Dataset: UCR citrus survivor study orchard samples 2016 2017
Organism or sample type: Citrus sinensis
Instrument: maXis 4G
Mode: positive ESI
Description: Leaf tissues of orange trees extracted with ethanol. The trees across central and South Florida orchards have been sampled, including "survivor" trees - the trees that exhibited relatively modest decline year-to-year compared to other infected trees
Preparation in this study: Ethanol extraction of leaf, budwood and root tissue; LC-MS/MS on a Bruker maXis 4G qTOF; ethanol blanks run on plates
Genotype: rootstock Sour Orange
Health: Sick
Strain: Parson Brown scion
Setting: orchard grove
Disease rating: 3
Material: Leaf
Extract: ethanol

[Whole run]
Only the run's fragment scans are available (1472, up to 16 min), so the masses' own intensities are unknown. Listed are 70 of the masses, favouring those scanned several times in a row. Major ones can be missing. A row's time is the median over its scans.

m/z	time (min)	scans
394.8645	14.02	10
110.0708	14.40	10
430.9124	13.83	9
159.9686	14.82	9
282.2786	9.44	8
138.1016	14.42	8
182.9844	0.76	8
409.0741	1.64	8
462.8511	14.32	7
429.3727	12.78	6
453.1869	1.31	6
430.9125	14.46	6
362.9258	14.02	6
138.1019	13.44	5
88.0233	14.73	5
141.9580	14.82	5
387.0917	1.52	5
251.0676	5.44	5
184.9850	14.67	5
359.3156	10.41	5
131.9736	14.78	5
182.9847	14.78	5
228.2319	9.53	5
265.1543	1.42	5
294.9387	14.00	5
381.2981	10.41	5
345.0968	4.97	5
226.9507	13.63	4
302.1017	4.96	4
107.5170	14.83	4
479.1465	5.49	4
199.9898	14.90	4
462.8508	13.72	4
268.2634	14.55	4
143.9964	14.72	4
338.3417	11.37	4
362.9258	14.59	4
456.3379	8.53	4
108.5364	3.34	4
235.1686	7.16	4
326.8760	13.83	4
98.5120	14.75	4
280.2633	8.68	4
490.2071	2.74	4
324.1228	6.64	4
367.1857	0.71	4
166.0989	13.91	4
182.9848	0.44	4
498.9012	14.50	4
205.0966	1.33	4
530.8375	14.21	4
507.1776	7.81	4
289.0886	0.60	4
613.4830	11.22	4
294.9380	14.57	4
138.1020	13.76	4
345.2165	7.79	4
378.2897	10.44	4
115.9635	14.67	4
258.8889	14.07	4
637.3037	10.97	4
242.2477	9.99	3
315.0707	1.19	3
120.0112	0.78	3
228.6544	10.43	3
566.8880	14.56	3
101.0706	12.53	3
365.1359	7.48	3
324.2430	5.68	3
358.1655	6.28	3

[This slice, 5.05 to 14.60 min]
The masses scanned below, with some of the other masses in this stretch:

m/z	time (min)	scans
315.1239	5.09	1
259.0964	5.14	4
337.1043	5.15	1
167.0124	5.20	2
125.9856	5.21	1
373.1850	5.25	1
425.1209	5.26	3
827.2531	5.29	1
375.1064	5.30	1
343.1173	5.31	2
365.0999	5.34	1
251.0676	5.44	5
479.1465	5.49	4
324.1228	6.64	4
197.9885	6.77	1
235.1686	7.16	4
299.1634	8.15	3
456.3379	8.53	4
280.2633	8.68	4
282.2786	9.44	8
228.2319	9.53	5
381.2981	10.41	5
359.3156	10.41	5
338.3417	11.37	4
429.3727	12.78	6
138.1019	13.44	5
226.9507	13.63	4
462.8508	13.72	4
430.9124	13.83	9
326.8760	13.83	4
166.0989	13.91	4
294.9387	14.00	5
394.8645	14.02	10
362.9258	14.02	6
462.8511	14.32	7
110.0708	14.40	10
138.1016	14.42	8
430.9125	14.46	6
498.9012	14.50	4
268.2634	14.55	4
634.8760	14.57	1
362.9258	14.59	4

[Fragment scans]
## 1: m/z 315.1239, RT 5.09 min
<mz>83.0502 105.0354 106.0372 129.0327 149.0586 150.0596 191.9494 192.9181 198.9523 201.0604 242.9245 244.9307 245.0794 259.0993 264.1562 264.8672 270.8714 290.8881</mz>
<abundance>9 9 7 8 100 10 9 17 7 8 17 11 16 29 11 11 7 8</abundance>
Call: [M+H]+ of C18H18O5; best candidate, uncertain: Diethylene glycol dibenzoate, O=C(OCCOCCOC(=O)c1ccccc1)c1ccccc1. A better scan would help confirm this. Confidence 0.52.
Chance of each structure for C18H18O5 [M+H]+: Diethylene glycol dibenzoate, O=C(OCCOCCOC(=O)c1ccccc1)c1ccccc1: 52%; something else: 48%
Peak assignments: m/z 83.0502 C5H7O+; m/z 129.0327 C9H5O+; m/z 149.0586 C9H9O2+; m/z 245.0794 C14H13O4+ loss of C4H6O

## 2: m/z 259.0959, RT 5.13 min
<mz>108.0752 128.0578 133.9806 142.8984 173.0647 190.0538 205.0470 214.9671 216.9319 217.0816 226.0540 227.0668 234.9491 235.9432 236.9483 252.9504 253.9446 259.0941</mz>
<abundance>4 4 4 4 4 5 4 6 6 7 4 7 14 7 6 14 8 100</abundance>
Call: Ion formula C15H15O4+; adduct and structure open. A better scan would help confirm this.

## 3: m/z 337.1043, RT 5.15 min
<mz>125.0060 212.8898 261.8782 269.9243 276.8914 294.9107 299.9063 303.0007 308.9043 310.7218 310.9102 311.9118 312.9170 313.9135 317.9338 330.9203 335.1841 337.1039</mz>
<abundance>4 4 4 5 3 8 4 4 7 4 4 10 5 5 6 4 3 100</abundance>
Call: Tentative composition C18H18NaO5+. Another ion of the same compound would help confirm this.

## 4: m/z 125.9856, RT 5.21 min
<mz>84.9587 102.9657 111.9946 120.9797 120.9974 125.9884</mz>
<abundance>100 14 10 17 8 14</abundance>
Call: Likely calcium adduct ion: CaC3H4NO2+. Confidence 0.89.

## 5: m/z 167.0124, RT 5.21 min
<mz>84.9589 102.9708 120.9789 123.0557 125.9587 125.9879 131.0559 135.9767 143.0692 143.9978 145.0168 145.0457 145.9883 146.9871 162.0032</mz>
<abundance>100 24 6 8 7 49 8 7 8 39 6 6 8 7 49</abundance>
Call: Likely inorganic or metal-containing ion. Confidence 0.80.

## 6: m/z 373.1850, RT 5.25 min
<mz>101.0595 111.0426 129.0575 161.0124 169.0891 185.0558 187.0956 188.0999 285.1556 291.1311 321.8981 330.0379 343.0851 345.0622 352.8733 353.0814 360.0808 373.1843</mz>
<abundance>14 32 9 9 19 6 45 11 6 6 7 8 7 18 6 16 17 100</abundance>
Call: Ion formula C18H29O8+; adduct and structure open. A better scan would help confirm this.

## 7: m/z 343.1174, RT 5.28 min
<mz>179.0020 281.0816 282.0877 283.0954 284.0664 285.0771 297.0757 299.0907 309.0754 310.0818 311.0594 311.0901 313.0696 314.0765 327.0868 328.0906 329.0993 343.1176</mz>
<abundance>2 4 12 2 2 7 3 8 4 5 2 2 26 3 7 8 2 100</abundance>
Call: Neutral formula C19H18O6 ([M+H]+); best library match Scutellarein tetramethyl ether, SMILES O(C)c1ccc(-c2cc(=O)c3c(OC)c(OC)c(OC)cc3o2)cc1. (Phenylpropanoids and polyketides / Flavonoids).
Peak assignments: m/z 281.0816 C17H13O4+ loss of C2H6O2; m/z 283.0954 C17H15O4+ loss of C2H4O2; m/z 285.0771 C16H13O5+ loss of C3H6O; m/z 297.0757 C17H13O5+ loss of C2H6O; m/z 299.0907 C17H15O5+ loss of C2H4O; m/z 309.0754 C18H13O5+; m/z 311.0901 C18H15O5+ loss of CH4O; m/z 313.0696 C17H13O6+ loss of C2H6; m/z 327.0868 C18H15O6+ loss of CH4; m/z 343.1176 C19H19O6+ precursor

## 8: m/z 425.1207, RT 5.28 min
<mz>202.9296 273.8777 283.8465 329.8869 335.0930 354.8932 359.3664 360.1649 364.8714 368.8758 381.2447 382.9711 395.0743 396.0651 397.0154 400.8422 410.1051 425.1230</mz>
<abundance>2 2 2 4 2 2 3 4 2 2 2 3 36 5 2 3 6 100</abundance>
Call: Tentative composition C21H22NaO8+. Confidence 0.70. Class: Flavonoids.
Peak assignments: m/z 335.0930 C20H15O5+; m/z 395.0743 C19H16NaO8+ loss of C2H6; m/z 425.1230 C21H22NaO8+ precursor

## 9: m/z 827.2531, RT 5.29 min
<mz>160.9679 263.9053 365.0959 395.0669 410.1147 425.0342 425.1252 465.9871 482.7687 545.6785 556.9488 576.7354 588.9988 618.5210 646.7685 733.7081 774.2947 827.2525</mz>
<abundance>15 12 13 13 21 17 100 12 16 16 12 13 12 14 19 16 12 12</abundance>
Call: Tentative composition C42H44NaO16+.

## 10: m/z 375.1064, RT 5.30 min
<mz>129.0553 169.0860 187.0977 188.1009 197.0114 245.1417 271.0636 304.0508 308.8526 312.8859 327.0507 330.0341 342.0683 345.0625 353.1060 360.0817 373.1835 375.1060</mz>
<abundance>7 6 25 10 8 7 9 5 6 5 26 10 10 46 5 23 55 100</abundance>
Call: Ion C19H19O8+, likely [M+H]+ of C19H18O8; structure open.

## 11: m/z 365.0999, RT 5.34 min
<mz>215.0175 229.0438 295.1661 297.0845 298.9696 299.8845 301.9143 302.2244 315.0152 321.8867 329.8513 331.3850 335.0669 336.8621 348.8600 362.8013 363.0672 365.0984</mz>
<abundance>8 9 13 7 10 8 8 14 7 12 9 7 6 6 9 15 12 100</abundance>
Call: Comes out with scan 7, and the two masses fit one molecule, C19H18O6, as [M+H]+ there and [M+Na]+ here. That would make the ion C19H18NaO6+.

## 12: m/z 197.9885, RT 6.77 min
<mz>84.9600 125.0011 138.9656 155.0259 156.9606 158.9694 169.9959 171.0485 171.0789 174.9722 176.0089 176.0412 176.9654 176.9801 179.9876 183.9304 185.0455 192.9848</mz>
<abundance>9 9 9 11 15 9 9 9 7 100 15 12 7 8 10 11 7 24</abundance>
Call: Likely inorganic or metal-containing ion. A better scan would help confirm this. Confidence 0.76.

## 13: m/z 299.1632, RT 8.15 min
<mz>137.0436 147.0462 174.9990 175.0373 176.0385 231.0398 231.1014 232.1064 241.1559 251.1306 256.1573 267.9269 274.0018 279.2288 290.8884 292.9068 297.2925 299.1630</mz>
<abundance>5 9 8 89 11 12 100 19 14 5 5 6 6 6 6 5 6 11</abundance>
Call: Ion C19H23O3+, likely [M+H]+ of C19H22O3; structure open. A better scan would help confirm this. Confidence 0.77.
Chance of each structure for C19H22O3 [M+H]+: 8-(3',3'-dimethylallyl)-7-(3',3'-dimethylallyloxy)coumarin, CC(C)=CCOc1ccc2ccc(=O)oc2c1CC=C(C)C: 26%; 3-[(2E)-3,7-dimethylocta-2,6-dienyl]-4-hydroxychromen-2-one, CC(C)=CCCC(C)=CCc1c(O)c2ccccc2oc1=O: 4%; 7-(3-methylbut-2-enoxy)-6-(3-methylbut-2-enyl)chromen-2-one, CC(C)=CCOc1cc2oc(=O)ccc2cc1CC=C(C)C: 3%; something else: 67%
Peak assignments: m/z 175.0373 C10H7O3+; m/z 231.1014 C14H15O3+ loss of C5H8; m/z 299.1630 C19H23O3+ precursor

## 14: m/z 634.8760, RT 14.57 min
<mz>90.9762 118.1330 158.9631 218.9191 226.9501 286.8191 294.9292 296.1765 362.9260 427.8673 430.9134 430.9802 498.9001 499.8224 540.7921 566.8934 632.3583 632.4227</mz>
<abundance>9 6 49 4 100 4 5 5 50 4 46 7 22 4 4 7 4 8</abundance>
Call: Likely salt cluster ion. Confidence 0.80.

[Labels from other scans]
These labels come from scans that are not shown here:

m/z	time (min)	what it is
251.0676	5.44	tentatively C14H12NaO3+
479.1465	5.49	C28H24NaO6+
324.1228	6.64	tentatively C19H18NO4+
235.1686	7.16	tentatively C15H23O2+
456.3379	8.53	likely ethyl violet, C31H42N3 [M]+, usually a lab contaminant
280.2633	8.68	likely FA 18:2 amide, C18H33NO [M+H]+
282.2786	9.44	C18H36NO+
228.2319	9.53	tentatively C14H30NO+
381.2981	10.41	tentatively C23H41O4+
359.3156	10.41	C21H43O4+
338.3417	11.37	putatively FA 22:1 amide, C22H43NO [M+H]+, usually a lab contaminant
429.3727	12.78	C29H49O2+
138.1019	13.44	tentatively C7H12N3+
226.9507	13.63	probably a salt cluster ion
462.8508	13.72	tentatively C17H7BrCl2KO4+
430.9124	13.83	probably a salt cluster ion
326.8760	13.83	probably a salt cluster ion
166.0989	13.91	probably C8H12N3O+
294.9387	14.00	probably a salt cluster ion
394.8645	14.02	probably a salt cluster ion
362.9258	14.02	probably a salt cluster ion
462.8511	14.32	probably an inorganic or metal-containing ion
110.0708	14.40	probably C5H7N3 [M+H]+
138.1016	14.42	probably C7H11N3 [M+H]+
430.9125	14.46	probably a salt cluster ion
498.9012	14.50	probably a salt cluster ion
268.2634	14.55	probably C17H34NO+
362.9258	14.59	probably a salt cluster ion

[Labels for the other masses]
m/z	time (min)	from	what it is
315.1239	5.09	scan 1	tentatively Diethylene glycol dibenzoate, C18H18O5 [M+H]+, usually a lab contaminant
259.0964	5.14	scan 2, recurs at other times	probably C15H15O4+ (perhaps background, or a peak's tail)
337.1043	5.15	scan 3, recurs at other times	tentatively C18H18NaO5+ (perhaps background, or a peak's tail)
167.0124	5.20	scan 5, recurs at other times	probably an inorganic or metal-containing ion (perhaps background, or a peak's tail)
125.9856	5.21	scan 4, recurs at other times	probably a calcium adduct ion (perhaps background, or a peak's tail)
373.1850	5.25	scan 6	probably C18H29O8+
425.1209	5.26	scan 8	tentatively C21H22NaO8+
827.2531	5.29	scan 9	tentatively C42H44NaO16+
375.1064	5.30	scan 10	probably C19H18O8 [M+H]+
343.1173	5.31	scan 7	putatively Scutellarein tetramethyl ether, C19H18O6 [M+H]+
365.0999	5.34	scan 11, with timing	probably [M+Na]+ of the molecule that gives 343.1173 (putatively Scutellarein tetramethyl ether)
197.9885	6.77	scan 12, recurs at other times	probably an inorganic or metal-containing ion (perhaps background, or a peak's tail)
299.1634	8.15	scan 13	probably C19H22O3 [M+H]+
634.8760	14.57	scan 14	probably a salt cluster ion

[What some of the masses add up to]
- At 5.31 min, 2 masses probably come from one molecule, putatively Scutellarein tetramethyl ether (C19H18O6): 343.1173 [M+H]+ and 365.0999 [M+Na]+.